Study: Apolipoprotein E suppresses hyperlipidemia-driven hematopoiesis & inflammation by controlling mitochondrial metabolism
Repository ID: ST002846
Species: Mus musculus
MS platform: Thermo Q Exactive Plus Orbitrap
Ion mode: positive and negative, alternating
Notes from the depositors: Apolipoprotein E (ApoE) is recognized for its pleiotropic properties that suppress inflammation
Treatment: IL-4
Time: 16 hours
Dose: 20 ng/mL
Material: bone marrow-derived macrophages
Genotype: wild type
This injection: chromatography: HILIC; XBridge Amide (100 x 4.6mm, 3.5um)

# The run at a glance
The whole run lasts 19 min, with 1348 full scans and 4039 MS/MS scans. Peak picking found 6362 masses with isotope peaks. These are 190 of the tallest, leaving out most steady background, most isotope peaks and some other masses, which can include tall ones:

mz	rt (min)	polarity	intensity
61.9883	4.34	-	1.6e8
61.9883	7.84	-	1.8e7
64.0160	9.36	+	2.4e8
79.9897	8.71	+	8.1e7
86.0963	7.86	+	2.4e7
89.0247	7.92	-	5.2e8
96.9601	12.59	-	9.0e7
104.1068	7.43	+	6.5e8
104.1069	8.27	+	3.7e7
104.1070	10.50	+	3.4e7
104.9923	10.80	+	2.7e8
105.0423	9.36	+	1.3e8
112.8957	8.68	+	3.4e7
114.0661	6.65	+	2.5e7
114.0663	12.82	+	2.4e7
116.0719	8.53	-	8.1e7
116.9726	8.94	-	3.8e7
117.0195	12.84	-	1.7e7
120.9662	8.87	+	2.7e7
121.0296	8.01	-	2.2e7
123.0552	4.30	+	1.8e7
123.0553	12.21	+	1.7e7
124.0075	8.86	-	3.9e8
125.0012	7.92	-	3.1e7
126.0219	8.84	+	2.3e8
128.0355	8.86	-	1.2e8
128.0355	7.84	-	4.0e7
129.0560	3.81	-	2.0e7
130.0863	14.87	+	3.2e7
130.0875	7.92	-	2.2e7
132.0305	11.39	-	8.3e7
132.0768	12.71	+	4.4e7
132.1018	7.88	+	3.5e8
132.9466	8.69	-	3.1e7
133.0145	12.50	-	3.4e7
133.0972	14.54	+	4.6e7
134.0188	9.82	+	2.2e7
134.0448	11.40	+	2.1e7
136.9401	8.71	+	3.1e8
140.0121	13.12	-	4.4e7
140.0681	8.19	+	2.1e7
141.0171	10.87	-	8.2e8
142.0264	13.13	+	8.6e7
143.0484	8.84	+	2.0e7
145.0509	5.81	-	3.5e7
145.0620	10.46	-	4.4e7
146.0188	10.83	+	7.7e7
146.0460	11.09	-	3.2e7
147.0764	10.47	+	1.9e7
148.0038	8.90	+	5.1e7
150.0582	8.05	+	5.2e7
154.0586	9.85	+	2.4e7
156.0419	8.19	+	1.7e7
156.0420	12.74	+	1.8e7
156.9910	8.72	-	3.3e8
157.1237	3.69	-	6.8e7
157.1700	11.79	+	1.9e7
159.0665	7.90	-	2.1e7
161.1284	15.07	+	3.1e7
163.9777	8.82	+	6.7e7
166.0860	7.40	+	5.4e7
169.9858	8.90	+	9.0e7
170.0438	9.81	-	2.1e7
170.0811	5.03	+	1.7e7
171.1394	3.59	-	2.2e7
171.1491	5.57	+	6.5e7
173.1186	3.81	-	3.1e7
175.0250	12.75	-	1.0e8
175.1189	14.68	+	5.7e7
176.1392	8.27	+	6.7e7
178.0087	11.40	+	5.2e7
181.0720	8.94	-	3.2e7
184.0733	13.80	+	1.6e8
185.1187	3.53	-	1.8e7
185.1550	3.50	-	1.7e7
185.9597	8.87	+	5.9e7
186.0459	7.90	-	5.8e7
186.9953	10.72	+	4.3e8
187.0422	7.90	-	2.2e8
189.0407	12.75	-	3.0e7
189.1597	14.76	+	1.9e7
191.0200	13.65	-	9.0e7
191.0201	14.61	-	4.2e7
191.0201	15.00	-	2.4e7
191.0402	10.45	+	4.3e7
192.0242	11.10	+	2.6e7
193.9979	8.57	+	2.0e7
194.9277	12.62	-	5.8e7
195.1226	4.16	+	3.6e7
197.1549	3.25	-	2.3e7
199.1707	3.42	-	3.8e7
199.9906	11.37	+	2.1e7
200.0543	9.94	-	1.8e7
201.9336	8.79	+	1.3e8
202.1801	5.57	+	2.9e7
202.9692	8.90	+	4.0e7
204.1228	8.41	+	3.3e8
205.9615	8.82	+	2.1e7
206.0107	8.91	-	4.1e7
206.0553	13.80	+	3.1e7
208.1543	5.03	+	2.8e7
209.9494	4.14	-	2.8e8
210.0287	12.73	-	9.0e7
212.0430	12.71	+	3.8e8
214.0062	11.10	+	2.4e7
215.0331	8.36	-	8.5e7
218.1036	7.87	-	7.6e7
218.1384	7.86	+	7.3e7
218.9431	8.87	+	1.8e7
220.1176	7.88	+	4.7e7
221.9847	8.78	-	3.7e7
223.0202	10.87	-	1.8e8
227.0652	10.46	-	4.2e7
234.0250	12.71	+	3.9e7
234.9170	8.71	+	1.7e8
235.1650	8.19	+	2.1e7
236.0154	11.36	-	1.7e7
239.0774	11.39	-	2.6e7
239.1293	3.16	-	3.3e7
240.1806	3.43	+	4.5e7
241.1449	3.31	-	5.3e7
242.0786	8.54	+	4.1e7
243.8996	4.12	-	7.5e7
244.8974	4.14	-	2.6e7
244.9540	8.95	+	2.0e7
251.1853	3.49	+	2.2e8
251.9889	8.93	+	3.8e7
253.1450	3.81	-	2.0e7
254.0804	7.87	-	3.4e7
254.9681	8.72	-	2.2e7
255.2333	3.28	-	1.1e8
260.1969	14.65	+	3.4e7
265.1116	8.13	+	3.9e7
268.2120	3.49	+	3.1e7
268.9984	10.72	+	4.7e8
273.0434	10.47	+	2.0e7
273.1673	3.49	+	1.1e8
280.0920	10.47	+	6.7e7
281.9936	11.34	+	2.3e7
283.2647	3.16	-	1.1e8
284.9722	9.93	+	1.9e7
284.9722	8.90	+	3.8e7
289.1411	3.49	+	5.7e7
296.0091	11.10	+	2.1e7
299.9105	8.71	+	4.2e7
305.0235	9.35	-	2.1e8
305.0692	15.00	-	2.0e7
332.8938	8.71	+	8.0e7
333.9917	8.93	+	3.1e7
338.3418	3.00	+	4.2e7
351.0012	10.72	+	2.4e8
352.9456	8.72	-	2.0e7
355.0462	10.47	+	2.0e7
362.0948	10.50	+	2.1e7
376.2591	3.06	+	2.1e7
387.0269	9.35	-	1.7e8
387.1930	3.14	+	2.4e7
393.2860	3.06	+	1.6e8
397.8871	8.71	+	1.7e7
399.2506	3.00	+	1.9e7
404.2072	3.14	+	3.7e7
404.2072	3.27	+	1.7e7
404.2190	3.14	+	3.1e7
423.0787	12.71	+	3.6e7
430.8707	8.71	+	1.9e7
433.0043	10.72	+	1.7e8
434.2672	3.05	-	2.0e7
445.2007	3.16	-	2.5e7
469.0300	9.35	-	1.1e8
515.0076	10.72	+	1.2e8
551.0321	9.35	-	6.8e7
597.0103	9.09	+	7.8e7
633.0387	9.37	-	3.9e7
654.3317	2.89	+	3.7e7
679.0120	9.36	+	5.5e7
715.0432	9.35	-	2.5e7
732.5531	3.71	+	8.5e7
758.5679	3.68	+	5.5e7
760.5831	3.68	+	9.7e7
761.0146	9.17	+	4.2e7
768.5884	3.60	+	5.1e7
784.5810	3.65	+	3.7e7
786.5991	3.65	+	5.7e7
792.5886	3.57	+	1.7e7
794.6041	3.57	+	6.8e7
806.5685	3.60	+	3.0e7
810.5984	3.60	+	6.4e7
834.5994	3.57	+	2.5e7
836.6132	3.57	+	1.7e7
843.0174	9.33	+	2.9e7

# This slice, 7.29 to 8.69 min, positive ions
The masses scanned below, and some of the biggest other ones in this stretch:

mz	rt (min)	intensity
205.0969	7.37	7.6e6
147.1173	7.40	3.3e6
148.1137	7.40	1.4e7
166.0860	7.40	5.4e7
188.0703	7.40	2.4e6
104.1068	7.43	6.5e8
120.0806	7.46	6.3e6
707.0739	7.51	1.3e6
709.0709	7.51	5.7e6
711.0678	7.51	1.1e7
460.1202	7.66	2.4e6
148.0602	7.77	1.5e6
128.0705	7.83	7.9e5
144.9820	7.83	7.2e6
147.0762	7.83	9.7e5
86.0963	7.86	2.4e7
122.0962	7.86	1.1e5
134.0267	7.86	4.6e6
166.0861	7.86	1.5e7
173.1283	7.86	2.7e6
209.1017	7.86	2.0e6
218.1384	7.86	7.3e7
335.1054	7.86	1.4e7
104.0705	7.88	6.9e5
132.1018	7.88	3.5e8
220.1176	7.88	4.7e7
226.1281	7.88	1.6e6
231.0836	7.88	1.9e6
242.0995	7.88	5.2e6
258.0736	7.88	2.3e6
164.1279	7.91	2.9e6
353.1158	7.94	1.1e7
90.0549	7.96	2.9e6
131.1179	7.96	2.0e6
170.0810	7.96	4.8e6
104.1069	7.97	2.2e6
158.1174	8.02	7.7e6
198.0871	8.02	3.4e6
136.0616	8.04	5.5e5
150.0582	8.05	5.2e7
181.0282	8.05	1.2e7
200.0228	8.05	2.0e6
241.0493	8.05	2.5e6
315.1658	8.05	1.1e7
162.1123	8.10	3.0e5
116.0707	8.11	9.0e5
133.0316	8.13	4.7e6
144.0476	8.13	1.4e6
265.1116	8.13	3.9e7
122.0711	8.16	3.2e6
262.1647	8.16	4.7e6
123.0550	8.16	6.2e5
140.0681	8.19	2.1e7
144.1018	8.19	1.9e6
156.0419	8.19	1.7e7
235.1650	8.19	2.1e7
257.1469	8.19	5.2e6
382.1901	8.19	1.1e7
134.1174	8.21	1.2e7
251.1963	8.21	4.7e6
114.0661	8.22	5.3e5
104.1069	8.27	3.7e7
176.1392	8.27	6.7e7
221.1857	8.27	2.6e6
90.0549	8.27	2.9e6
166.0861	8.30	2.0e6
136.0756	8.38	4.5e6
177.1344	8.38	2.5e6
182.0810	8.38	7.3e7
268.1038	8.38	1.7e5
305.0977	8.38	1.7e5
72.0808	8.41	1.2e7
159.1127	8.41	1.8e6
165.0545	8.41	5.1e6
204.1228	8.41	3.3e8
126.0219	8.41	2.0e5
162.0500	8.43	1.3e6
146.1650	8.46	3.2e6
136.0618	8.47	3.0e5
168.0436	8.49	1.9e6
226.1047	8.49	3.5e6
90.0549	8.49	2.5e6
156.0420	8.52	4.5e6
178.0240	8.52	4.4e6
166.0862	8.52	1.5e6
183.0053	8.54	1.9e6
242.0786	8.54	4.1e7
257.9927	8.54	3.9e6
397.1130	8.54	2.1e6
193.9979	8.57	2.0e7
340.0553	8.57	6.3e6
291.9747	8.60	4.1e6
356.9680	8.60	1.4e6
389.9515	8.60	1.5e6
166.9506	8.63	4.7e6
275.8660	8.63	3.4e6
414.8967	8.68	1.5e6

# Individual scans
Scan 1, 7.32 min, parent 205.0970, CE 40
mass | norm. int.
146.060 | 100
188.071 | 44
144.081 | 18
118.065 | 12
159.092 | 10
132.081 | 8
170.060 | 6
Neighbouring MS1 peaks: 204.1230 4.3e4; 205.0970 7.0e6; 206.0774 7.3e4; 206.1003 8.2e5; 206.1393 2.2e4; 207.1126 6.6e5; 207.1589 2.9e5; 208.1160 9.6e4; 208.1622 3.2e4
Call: Tryptophan, C11H12N2O2, [M+H]+, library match (level 2). SMILES NC(Cc1c[nH]c2ccccc12)C(=O)O. Class: Indoles and derivatives.
Annotated peaks: 118.065: C8H8N+ loss of C3H5NO2; 132.081: C9H10N+ loss of C2H3NO2; 144.081: C10H10N+ loss of CH3NO2; 146.060: C9H8NO+ loss of C2H5NO; 159.092: C10H11N2+ tryptophan immonium; 170.060: C11H8NO+ loss of H2O + NH3; 188.071: C11H10NO2+ loss of NH3

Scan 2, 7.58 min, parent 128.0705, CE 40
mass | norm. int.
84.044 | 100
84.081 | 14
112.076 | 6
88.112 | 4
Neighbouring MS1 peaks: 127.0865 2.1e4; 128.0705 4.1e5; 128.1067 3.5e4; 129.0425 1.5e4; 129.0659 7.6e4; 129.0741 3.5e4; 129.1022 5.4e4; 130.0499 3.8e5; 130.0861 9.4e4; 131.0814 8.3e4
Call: Composition C6H10NO2+; not identified further. Estimated probability 0.99.
Annotated peaks: 84.044: C4H6NO+ loss of C2H4O; 84.081: C5H10N+ loss of CO2

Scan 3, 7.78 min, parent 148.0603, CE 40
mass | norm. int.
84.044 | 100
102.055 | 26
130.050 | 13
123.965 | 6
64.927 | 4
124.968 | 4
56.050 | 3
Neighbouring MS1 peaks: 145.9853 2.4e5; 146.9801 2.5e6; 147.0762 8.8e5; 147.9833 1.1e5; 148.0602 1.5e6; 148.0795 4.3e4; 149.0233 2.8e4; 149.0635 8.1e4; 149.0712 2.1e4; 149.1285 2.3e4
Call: [M+H]+ of glutamic acid (C5H9NO4); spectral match. NC(CCC(=O)O)C(=O)O. Class: Organic acids and derivatives > Carboxylic acids and derivatives.
Annotated peaks: 56.050: C3H6N+ loss of C2H4O4; 84.044: C4H6NO+ loss of CH2O2 + H2O; 102.055: C4H8NO2+ loss of CH2O2; 130.050: C5H8NO3+ loss of H2O

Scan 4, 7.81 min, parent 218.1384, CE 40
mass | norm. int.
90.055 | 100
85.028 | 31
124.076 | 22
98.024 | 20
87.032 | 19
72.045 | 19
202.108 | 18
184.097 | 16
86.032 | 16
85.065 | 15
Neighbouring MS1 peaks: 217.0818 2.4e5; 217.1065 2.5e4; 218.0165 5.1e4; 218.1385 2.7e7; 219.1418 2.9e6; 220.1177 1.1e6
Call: Composition C10H20NO4+; not identified further. Estimated probability 1.00.
Annotated peaks: 72.045: C3H6NO+ loss of C7H14O3; 85.028: C4H5O2+ loss of C6H15NO2; 85.065: C5H9O+ loss of C5H11NO3; 90.055: C3H8NO2+ loss of C7H12O2; 98.024: C4H4NO2+; 124.076: C7H10NO+; 184.097: C9H14NO3+; 202.108: C9H16NO4+ loss of CH4

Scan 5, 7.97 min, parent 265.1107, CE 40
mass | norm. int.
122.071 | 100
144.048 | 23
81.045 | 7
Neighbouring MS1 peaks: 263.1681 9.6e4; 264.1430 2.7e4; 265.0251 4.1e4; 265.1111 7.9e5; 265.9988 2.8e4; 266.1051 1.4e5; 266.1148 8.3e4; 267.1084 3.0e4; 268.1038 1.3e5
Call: Composition C12H17N4OS+; not identified further. Estimated probability 1.00. Likely class: Diazines.
Annotated peaks: 81.045: C4H5N2+ loss of C8H12N2OS; 122.071: C6H8N3+ loss of C6H9NOS; 144.048: C6H10NOS+ loss of C6H7N3

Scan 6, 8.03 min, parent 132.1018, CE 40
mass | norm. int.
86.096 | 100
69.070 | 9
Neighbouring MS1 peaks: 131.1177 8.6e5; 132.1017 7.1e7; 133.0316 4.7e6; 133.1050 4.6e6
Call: C6H14NO2+; most likely C6H13NO2 as [M+H]+. No structure assigned. Estimated probability 0.73. Likely class: Carboxylic acids and derivatives.
Structure candidates for C6H13NO2 [M+H]+, most likely first: Leucine, CC(C)CC(N)C(=O)O 0.14; Isoleucine, CCC(C)C(N)C(=O)O 0.10; Norleucine, CCCCC(N)C(=O)O 0.04; none of these 0.72
Annotated peaks: 69.070: C5H9+ loss of CH5NO2; 86.096: C5H12N+ loss of CH2O2

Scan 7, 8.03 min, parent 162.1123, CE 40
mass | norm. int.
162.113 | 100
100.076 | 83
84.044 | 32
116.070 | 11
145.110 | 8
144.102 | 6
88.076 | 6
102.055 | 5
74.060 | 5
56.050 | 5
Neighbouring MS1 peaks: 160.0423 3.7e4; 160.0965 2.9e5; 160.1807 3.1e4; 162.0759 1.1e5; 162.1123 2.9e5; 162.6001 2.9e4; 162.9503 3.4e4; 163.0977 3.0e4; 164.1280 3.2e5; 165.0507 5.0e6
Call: Composition C7H16NO3+; not identified further. Estimated probability 0.90.
Annotated peaks: 56.050: C3H6N+ loss of C4H10O3; 74.060: C3H8NO+ loss of C4H8O2; 84.044: C4H6NO+; 88.076: C4H10NO+ loss of C3H6O2; 100.076: C5H10NO+ loss of C2H6O2; 102.055: C4H8NO2+ loss of C3H8O; 116.070: C5H10NO2+ loss of C2H6O; 144.102: C7H14NO2+ loss of H2O; 162.113: precursor

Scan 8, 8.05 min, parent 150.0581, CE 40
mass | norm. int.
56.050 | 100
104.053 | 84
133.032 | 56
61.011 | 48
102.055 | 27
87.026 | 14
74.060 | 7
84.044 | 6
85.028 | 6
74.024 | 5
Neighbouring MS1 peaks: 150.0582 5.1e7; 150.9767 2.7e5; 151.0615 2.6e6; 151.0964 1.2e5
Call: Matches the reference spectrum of Methionine. Formula C5H11NO2S, ion [M+H]+, structure CSCCC(N)C(=O)O. Class: Organic acids and derivatives / Carboxylic acids and derivatives.
Annotated peaks: 56.050: C3H6N+ loss of C2H6O2S; 61.011: C2H5S+ loss of C3H7NO2; 74.024: C2H4NO2+ loss of C3H8S; 74.060: C3H8NO+ loss of C2H4OS; 84.044: C4H6NO+; 85.028: C4H5O2+; 87.026: C4H7S+ loss of CH5NO2; 102.055: C4H8NO2+ loss of CH4S; 104.053: C4H10NS+ loss of CH2O2; 133.032: C5H9O2S+ loss of NH3

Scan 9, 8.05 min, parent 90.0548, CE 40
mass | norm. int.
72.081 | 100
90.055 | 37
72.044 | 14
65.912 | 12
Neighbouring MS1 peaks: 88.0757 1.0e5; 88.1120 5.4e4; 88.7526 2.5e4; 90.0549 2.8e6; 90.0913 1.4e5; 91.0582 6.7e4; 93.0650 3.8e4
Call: Composition C3H8NO2+; not identified further. This scan alone may not settle the call. Some main peaks are unassigned, so the spectrum may be mixed.

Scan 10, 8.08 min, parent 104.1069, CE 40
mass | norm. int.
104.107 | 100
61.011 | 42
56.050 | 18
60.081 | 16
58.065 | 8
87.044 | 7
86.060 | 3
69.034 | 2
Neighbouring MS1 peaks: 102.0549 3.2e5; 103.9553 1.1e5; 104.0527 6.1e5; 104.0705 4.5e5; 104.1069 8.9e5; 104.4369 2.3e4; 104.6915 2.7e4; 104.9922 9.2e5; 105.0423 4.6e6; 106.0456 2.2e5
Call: Composition C5H14NO+; not identified further. The spectrum may be mixed.

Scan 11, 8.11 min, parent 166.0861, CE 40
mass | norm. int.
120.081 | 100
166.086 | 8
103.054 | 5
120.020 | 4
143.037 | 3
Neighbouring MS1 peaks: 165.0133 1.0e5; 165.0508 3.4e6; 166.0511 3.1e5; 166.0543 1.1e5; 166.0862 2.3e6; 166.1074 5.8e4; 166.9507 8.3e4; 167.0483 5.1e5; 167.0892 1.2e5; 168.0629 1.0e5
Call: [M+H]+ of C9H11NO2, probably Phenylalanine, NC(Cc1ccccc1)C(=O)O. Estimated probability 0.78. Likely class: Carboxylic acids and derivatives.
Structure candidates for C9H11NO2 [M+H]+, most likely first: Phenylalanine, NC(Cc1ccccc1)C(=O)O 0.78; none of these 0.22
Annotated peaks: 103.054: C8H7+ loss of CH5NO2; 120.081: C8H10N+ phenylalanine immonium; 166.086: precursor

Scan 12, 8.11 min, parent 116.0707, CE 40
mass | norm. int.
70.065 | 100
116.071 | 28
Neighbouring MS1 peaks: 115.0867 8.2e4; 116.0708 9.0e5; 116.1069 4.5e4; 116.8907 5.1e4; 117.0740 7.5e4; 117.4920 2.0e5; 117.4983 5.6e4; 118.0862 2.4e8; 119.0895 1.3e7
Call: C5H10NO2+; most likely C5H9NO2 as [M+H]+. No structure assigned. Estimated probability 0.76. Likely class: Carboxylic acids and derivatives.
Structure candidates for C5H9NO2 [M+H]+, most likely first: Proline, O=C(O)C1CCCN1 0.34; 3-amino-4,4-dimethyloxetan-2-one, CC1(C)OC(=O)C1N 0.04; 3-amino-4-methyloxolan-2-one, CC1COC(=O)C1N 0.03; Allylglycine, C=CCC(N)C(=O)O 0.03; none of these 0.56
Annotated peaks: 70.065: C4H8N+ loss of CH2O2; 116.071: precursor

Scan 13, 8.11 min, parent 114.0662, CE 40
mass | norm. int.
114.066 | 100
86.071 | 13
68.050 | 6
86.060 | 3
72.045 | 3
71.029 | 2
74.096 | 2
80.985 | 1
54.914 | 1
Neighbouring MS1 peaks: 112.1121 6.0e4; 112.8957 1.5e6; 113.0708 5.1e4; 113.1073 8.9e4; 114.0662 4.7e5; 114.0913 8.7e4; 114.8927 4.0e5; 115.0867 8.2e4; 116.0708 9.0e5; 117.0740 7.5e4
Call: Tentatively Creatinine, CN1CC(=O)NC1=N (C4H7N3O, [M+H]+). Estimated probability 0.57. Likely class: Carboxylic acids and derivatives.
Structure candidates, most likely first: Creatinine, CN1CC(=O)NC1=N as [M+H]+ 0.57; Creatine, CN(CC(=O)O)C(=N)N as [M+H-H2O]+ 0.05; none of these 0.38
Annotated peaks: 72.045: C3H6NO+ loss of CH2N2; 86.071: C3H8N3+ loss of CO; 114.066: precursor

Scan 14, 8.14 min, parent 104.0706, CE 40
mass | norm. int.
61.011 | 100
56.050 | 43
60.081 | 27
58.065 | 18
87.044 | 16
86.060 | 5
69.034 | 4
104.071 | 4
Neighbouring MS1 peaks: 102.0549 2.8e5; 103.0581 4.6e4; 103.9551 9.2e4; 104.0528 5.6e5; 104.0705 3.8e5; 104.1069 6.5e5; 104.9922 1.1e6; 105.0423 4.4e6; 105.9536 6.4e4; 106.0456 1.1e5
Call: Composition C4H10NO2+; not identified further. Estimated probability 1.00. Likely class: Carboxylic acids and derivatives. The spectrum may be mixed.
Annotated peaks: 56.050: C3H6N+ loss of CH4O2; 58.065: C3H8N+ loss of CH2O2; 60.081: C3H10N+ loss of CO2; 69.034: C4H5O+ loss of H2O + NH3; 86.060: C4H8NO+ loss of H2O; 87.044: C4H7O2+ loss of NH3; 104.071: precursor

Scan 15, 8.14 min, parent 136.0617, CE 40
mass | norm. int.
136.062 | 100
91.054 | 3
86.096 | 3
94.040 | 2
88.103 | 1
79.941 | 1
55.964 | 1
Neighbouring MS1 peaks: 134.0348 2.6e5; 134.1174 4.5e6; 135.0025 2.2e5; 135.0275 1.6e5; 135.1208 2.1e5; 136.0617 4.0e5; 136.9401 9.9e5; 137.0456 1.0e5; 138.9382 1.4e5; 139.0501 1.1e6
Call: Tentative composition C5H6N5+. This scan alone may not settle the call.

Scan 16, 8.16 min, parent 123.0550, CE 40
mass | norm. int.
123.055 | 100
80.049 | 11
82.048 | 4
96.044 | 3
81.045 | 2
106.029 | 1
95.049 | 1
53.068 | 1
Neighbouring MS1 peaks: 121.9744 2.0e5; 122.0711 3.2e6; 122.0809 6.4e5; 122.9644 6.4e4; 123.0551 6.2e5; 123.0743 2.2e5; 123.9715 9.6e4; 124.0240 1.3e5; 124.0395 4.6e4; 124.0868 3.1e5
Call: [M+H]+ of C6H6N2O, probably Nicotinamide, NC(=O)c1cccnc1. Estimated probability 0.88. Likely class: Pyridines and derivatives.
Structure candidates for C6H6N2O [M+H]+, most likely first: Nicotinamide, NC(=O)c1cccnc1 0.88; none of these 0.12
Annotated peaks: 80.049: C5H6N+ loss of HNCO; 81.045: C4H5N2+ loss of C2H2O; 96.044: C5H6NO+ loss of HCN; 106.029: C6H4NO+ loss of NH3; 123.055: precursor

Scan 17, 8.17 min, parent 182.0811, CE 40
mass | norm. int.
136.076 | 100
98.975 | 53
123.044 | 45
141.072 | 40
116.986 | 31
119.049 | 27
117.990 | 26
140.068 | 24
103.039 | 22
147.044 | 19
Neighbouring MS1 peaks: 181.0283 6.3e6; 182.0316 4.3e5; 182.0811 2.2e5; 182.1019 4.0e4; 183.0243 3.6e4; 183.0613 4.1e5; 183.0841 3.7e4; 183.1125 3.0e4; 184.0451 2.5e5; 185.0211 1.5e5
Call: Tentatively Tyrosine, NC(Cc1ccc(O)cc1)C(=O)O (C9H11NO3, [M+H]+). Estimated probability 0.57. The spectrum may be mixed.
Structure candidates for C9H11NO3 [M+H]+, most likely first: Tyrosine, NC(Cc1ccc(O)cc1)C(=O)O 0.57; none of these 0.43
Annotated peaks: 103.039: C4H7O3+ loss of C5H5N; 119.049: C8H7O+ loss of CH5NO2; 123.044: C7H7O2+ loss of C2H5NO; 136.076: C8H10NO+ loss of CH2O2; 147.044: C9H7O2+ loss of H2O + NH3

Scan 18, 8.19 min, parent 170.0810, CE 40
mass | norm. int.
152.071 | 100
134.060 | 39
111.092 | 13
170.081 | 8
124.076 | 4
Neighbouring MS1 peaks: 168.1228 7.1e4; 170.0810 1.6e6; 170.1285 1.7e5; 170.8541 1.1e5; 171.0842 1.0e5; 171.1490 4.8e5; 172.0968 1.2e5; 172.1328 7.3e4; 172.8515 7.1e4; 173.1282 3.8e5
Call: [M+H]+ of C8H11NO3; probably pyridoxine, Cc1ncc(CO)c(CO)c1O or a near isomer. Estimated probability 0.85. Likely class: Pyridines and derivatives.
Structure candidates for C8H11NO3 [M+H]+, most likely first: pyridoxine, Cc1ncc(CO)c(CO)c1O 0.46; none of these 0.54
Annotated peaks: 124.076: C7H10NO+ loss of CH2O2; 134.060: C8H8NO+ loss of 2 H2O; 152.071: C8H10NO2+ loss of H2O; 170.081: precursor

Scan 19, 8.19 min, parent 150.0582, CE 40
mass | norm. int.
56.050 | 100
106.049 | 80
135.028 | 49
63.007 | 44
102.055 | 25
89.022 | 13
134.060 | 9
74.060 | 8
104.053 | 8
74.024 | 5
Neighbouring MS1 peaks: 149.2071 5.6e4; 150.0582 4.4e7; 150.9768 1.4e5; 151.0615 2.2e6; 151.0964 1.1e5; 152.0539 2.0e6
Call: C5H11NO2S, seen as [M+H]+; assigned to Methionine, CSCCC(N)C(=O)O. Some main peaks are unassigned, so the spectrum may be mixed.

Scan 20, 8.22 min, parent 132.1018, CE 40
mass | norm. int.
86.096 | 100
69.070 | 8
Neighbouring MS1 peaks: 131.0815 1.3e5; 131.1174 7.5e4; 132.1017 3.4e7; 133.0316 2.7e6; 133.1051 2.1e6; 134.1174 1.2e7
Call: [M+H]+ of C6H13NO2; a weak lead is Isoleucine, CCC(C)C(N)C(=O)O or something close to it. Estimated probability 0.53. Likely class: Carboxylic acids and derivatives.
Structure candidates for C6H13NO2 [M+H]+, most likely first: Isoleucine, CCC(C)C(N)C(=O)O 0.32; Leucine, CC(C)CC(N)C(=O)O 0.09; Norleucine, CCCCC(N)C(=O)O 0.03; none of these 0.56
Annotated peaks: 69.070: C5H9+ loss of CH5NO2; 86.096: C5H12N+ loss of CH2O2

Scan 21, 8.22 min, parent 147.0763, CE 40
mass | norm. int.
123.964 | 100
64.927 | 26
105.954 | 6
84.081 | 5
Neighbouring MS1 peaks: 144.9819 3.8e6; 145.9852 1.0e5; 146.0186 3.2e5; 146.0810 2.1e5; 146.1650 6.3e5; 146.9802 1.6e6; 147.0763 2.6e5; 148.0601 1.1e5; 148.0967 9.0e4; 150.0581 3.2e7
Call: Composition C5H11N2O3+; not identified further. Some main peaks are unassigned, so the spectrum may be mixed. The spectrum may be mixed.

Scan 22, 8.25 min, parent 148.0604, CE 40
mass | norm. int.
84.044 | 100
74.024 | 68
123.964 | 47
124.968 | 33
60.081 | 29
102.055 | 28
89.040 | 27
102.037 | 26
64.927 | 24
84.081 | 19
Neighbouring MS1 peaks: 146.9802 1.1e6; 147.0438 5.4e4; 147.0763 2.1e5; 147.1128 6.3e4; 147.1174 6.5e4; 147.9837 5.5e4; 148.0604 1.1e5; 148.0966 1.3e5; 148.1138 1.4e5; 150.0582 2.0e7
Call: C5H10NO4+; most likely C5H9NO4 as [M+H]+. No structure assigned. Estimated probability 0.80. Likely class: Carboxylic acids and derivatives. The spectrum may be mixed.
Structure candidates for C5H9NO4 [M+H]+, most likely first: glutamic acid, NC(CCC(=O)O)C(=O)O 0.33; 4-Hydroxyglutamate semialdehyde, NC(CC(O)C=O)C(=O)O 0.13; threo-beta-Methylaspartic acid, CC(C(=O)O)C(N)C(=O)O 0.07; none of these 0.47
Annotated peaks: 60.081: C3H10N+ loss of C2O4; 74.024: C2H4NO2+ loss of C3H6O2; 84.044: C4H6NO+ loss of CH2O2 + H2O; 102.055: C4H8NO2+ loss of CH2O2

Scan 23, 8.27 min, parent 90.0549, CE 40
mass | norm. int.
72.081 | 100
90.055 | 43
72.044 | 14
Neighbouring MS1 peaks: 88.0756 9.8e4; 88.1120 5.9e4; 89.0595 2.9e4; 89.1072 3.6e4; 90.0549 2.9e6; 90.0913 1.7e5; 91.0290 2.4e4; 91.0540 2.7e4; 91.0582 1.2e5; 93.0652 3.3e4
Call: Composition C3H8NO2+; not identified further. Some main peaks are unassigned, so the spectrum may be mixed.

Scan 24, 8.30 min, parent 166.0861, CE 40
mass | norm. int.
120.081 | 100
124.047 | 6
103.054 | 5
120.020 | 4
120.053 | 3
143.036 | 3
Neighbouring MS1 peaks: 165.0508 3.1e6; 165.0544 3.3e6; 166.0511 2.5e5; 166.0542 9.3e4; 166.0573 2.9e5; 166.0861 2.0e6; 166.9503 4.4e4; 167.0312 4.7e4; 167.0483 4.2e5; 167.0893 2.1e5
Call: [M+H]+ of C9H11NO2, probably Phenylalanine, NC(Cc1ccccc1)C(=O)O. Estimated probability 0.77. Likely class: Carboxylic acids and derivatives.
Structure candidates for C9H11NO2 [M+H]+, most likely first: Phenylalanine, NC(Cc1ccccc1)C(=O)O 0.77; none of these 0.23
Annotated peaks: 103.054: C8H7+ loss of CH5NO2; 120.081: C8H10N+ phenylalanine immonium

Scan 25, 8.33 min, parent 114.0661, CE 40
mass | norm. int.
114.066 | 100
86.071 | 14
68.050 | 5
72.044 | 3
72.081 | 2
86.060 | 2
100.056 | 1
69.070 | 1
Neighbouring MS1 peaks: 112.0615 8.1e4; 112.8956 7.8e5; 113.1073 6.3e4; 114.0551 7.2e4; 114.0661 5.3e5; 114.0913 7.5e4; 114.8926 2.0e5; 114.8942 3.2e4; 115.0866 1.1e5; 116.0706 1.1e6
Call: [M+H]+ of C4H7N3O; a weak lead is Creatinine, CN1CC(=O)NC1=N or something close to it. Estimated probability 0.50.
Structure candidates, most likely first: Creatinine, CN1CC(=O)NC1=N as [M+H]+ 0.25; Creatine, CN(CC(=O)O)C(=N)N as [M+H-H2O]+ 0.07; none of these 0.68
Annotated peaks: 72.044: C3H6NO+ loss of CH2N2; 86.071: C3H8N3+ loss of CO; 114.066: precursor

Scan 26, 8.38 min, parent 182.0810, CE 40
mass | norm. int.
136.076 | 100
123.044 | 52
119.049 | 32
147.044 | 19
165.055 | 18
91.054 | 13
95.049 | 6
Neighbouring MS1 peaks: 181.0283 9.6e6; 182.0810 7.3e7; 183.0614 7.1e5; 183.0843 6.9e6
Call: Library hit: Tyrosine; C9H11NO3; [M+H]+; NC(Cc1ccc(O)cc1)C(=O)O. Class: Organic acids and derivatives / Carboxylic acids and derivatives.
Annotated peaks: 91.054: C7H7+ loss of C2H5NO3; 95.049: C6H7O+ loss of C3H5NO2; 119.049: C8H7O+ loss of CH5NO2; 123.044: C7H7O2+ loss of C2H5NO; 136.076: C8H10NO+ loss of CH2O2; 147.044: C9H7O2+ loss of H2O + NH3; 165.055: C9H9O3+ loss of NH3

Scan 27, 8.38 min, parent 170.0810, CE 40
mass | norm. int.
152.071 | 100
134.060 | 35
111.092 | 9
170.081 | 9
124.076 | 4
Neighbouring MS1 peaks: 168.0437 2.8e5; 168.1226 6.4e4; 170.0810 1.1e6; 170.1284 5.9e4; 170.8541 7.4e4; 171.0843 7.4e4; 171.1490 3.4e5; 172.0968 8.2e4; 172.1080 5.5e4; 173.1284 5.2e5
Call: [M+H]+ of C8H11NO3; probably pyridoxine, Cc1ncc(CO)c(CO)c1O or a near isomer. Estimated probability 0.85. Likely class: Pyridines and derivatives.
Structure candidates for C8H11NO3 [M+H]+, most likely first: pyridoxine, Cc1ncc(CO)c(CO)c1O 0.46; none of these 0.54
Annotated peaks: 124.076: C7H10NO+ loss of CH2O2; 134.060: C8H8NO+ loss of 2 H2O; 152.071: C8H10NO2+ loss of H2O; 170.081: precursor

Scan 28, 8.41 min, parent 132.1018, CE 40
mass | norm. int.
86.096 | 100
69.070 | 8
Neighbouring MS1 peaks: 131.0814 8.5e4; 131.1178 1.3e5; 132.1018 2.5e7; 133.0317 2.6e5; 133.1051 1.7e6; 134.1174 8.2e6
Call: [M+H]+ of C6H13NO2; a weak lead is Isoleucine, CCC(C)C(N)C(=O)O or something close to it. Estimated probability 0.53. Likely class: Carboxylic acids and derivatives.
Structure candidates for C6H13NO2 [M+H]+, most likely first: Isoleucine, CCC(C)C(N)C(=O)O 0.32; Leucine, CC(C)CC(N)C(=O)O 0.09; Norleucine, CCCCC(N)C(=O)O 0.03; none of these 0.56
Annotated peaks: 69.070: C5H9+ loss of CH5NO2; 86.096: C5H12N+ loss of CH2O2

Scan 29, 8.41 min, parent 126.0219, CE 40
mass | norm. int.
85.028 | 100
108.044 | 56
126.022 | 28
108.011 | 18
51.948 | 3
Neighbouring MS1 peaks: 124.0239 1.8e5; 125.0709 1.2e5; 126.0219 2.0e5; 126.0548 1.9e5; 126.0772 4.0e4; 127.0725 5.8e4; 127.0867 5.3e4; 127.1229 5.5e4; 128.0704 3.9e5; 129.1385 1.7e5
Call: Composition C2H8NO3S+; not identified further. This scan alone may not settle the call. Some main peaks are unassigned, so the spectrum may be mixed. The spectrum may be mixed.

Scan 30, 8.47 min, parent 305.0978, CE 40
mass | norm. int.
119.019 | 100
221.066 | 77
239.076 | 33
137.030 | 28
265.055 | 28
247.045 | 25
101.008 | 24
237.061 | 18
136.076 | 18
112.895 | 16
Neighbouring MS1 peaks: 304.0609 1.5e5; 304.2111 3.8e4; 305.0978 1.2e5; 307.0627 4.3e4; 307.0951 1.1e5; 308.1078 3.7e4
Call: Fragments with one fitting formula: 136.076 C8H10NO+. Often a marker: 136.076 (tyrosine immonium); isomers are possible.

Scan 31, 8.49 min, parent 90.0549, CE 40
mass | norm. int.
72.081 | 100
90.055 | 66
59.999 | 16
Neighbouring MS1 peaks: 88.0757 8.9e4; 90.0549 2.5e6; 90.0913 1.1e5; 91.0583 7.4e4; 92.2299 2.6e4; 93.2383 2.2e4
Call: Composition C3H8NO2+; not identified further. This scan alone may not settle the call.

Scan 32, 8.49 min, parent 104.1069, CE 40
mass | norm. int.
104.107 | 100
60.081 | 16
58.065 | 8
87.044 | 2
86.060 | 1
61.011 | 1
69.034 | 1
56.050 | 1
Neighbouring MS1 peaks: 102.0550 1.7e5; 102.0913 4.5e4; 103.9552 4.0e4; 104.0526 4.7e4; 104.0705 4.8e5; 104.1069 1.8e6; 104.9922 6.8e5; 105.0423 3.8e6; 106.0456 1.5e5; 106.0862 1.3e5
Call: [M]+ of C5H14NO; a weak lead is Choline, C[N+](C)(C)CCO or something close to it. Estimated probability 0.67. Likely class: Organonitrogen compounds.
Structure candidates for C5H14NO [M]+, most likely first: Choline, C[N+](C)(C)CCO 0.47; none of these 0.53
Annotated peaks: 58.065: C3H8N+ loss of C2H6O; 60.081: C3H10N+ loss of C2H4O; 104.107: precursor

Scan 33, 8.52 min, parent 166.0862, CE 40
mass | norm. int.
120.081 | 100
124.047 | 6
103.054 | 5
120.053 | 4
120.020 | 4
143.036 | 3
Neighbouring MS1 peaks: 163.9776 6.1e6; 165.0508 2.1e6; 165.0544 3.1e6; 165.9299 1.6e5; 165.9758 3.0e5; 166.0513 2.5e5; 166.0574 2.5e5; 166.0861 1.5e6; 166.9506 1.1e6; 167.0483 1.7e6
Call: [M+H]+ of C9H11NO2, probably Phenylalanine, NC(Cc1ccccc1)C(=O)O. Estimated probability 0.77. Likely class: Carboxylic acids and derivatives.
Structure candidates for C9H11NO2 [M+H]+, most likely first: Phenylalanine, NC(Cc1ccccc1)C(=O)O 0.77; none of these 0.23
Annotated peaks: 103.054: C8H7+ loss of CH5NO2; 120.081: C8H10N+ phenylalanine immonium

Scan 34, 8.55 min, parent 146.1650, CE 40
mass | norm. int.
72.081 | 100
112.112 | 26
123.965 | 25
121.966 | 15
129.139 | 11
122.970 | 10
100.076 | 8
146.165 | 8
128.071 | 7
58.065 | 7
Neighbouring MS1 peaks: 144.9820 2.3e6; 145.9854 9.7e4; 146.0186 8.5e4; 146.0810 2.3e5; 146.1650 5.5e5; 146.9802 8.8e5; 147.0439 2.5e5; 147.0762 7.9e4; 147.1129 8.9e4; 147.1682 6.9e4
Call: [M+H]+ of C7H19N3, probably spermidine, NCCCCNCCCN. Estimated probability 0.79. Likely class: Organonitrogen compounds. This scan alone may not settle the call.
Structure candidates for C7H19N3 [M+H]+, most likely first: spermidine, NCCCCNCCCN 0.79; none of these 0.21
Annotated peaks: 58.065: C3H8N+ loss of C4H12N2; 72.081: C4H10N+ loss of C3H10N2; 129.139: C7H17N2+ loss of NH3; 146.165: precursor

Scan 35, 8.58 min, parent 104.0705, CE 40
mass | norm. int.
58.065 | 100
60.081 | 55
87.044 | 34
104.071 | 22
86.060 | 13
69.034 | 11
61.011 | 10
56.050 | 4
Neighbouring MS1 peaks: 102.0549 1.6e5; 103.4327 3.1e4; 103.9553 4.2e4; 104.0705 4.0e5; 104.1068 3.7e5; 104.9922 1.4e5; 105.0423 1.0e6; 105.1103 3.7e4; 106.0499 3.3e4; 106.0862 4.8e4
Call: C4H10NO2+; most likely C4H9NO2 as [M+H]+. No structure assigned. Estimated probability 0.88. The spectrum may be mixed.
Annotated peaks: 58.065: C3H8N+ loss of CH2O2; 60.081: C3H10N+ loss of CO2; 69.034: C4H5O+ loss of H2O + NH3; 86.060: C4H8NO+ loss of H2O; 87.044: C4H7O2+ loss of NH3; 104.071: precursor

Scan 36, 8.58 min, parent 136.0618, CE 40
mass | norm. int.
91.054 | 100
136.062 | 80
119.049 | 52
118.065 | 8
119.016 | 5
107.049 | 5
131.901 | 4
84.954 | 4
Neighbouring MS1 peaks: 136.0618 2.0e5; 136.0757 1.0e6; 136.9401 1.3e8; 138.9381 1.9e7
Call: Composition C5H6N5+; not identified further. Some main peaks are unassigned, so the spectrum may be mixed. The spectrum may be mixed.

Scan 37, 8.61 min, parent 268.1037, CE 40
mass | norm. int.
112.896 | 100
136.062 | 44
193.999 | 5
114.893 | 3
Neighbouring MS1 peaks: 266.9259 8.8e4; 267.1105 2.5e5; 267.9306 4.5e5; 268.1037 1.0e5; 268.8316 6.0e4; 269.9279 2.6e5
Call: Composition C10H14N5O4+; not identified further. This scan alone may not settle the call. Some main peaks are unassigned, so the spectrum may be mixed. The spectrum may be mixed.

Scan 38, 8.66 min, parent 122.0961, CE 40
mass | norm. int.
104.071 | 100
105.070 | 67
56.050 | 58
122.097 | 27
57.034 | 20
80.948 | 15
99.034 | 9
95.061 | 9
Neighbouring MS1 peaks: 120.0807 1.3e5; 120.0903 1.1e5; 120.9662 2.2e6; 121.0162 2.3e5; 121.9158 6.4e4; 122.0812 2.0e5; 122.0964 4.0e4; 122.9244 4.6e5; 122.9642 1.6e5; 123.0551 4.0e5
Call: Composition C8H12N+; not identified further. The spectrum may be mixed.

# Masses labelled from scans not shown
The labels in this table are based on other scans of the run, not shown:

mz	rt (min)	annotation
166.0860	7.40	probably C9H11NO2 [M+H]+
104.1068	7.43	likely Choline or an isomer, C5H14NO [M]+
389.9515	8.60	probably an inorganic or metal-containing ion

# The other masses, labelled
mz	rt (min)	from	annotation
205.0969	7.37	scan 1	putatively Tryptophan, C11H12N2O2 [M+H]+
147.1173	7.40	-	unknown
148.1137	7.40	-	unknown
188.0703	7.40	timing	probably [M+H-NH3]+ of the molecule that gives 205.0969 (putatively Tryptophan)
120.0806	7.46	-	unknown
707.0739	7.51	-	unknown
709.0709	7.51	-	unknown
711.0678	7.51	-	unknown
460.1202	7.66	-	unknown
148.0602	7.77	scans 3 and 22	putatively glutamic acid, C5H9NO4 [M+H]+
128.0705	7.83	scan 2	C6H10NO2+
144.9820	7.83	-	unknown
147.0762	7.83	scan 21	probably C5H11N2O3+ (the spectrum may be mixed)
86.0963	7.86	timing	probably an in-source fragment of the molecule that gives 132.1018 (tentatively Isoleucine or an isomer)
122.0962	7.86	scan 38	probably C8H12N+ (the spectrum may be mixed)
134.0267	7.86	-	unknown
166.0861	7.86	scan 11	likely Phenylalanine, C9H11NO2 [M+H]+
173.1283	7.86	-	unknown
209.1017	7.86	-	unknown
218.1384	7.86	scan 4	C10H20NO4+
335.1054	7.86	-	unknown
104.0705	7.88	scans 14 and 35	probably C4H9NO2 [M+H]+ (the spectrum may be mixed)
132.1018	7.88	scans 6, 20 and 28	tentatively Isoleucine or an isomer, C6H13NO2 [M+H]+
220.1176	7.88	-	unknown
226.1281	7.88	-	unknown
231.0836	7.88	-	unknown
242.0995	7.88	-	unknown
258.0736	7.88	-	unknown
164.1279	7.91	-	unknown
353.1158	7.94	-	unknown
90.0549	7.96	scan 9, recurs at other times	probably C3H8NO2+ (the spectrum may be mixed) (perhaps background, or a peak's tail)
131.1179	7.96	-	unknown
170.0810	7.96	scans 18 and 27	likely pyridoxine or an isomer, C8H11NO3 [M+H]+
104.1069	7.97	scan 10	probably C5H14NO+ (the spectrum may be mixed)
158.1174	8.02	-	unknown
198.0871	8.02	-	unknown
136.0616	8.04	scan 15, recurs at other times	tentatively C5H6N5+ (perhaps background, or a peak's tail)
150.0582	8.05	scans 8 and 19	putatively Methionine, C5H11NO2S [M+H]+
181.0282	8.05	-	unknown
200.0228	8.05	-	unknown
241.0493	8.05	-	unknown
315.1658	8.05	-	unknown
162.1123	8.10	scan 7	C7H16NO3+
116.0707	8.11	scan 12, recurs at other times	probably C5H9NO2 [M+H]+ (perhaps background, or a peak's tail)
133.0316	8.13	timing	probably [M+H-NH3]+ of the molecule that gives 150.0582 (putatively Methionine)
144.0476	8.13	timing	probably an in-source fragment of the molecule that gives 265.1116 (C12H17N4OS+)
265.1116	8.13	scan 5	C12H17N4OS+
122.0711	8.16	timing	probably an in-source fragment of the molecule that gives 265.1116 (C12H17N4OS+)
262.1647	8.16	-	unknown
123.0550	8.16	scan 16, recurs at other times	likely Nicotinamide, C6H6N2O [M+H]+ (perhaps background, or a peak's tail)
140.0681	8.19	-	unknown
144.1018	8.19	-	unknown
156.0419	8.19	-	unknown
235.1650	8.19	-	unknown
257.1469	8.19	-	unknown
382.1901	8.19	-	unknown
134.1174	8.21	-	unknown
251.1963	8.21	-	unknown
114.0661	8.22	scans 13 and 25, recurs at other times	tentatively Creatinine, C4H7N3O [M+H]+ (perhaps background, or a peak's tail)
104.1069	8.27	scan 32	tentatively Choline or an isomer, C5H14NO [M]+
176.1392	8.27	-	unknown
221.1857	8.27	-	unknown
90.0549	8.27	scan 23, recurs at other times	probably C3H8NO2+ (the spectrum may be mixed) (perhaps background, or a peak's tail)
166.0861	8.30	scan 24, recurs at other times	likely Phenylalanine, C9H11NO2 [M+H]+ (perhaps background, or a peak's tail)
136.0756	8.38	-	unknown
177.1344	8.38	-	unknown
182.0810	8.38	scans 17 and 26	putatively Tyrosine, C9H11NO3 [M+H]+
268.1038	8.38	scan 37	probably C10H14N5O4+ (the spectrum may be mixed)
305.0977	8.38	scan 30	unknown
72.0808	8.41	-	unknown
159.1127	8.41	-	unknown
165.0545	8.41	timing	probably [M+H-NH3]+ of the molecule that gives 182.0810 (putatively Tyrosine)
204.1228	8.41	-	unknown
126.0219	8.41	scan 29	probably C2H8NO3S+ (the spectrum may be mixed)
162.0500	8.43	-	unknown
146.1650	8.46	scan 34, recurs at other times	likely spermidine, C7H19N3 [M+H]+ (perhaps background, or a peak's tail)
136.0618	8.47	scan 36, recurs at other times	probably C5H6N5+ (the spectrum may be mixed) (perhaps background, or a peak's tail)
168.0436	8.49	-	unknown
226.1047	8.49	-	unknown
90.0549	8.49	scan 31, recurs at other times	probably C3H8NO2+ (perhaps background, or a peak's tail)
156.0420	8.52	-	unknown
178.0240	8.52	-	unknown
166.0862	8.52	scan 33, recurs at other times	likely Phenylalanine, C9H11NO2 [M+H]+ (perhaps background, or a peak's tail)
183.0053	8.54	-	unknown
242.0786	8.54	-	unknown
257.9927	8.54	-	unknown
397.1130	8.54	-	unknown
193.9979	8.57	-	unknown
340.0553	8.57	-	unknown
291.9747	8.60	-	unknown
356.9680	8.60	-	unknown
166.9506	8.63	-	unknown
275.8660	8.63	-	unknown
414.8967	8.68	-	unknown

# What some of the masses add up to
- At 7.37 min, 2 masses probably come from one molecule, putatively Tryptophan (C11H12N2O2): 205.0969 [M+H]+ and 188.0703 [M+H-NH3]+.
- At 7.88 min, 2 masses probably come from one molecule, tentatively Isoleucine or an isomer (C6H13NO2): 132.1018 [M+H]+ and 86.0963 fragment.
- At 8.05 min, 2 masses probably come from one molecule, putatively Methionine (C5H11NO2S): 150.0582 [M+H]+ and 133.0316 [M+H-NH3]+.
- At 8.38 min, 2 masses probably come from one molecule, putatively Tyrosine (C9H11NO3): 182.0810 [M+H]+ and 165.0545 [M+H-NH3]+.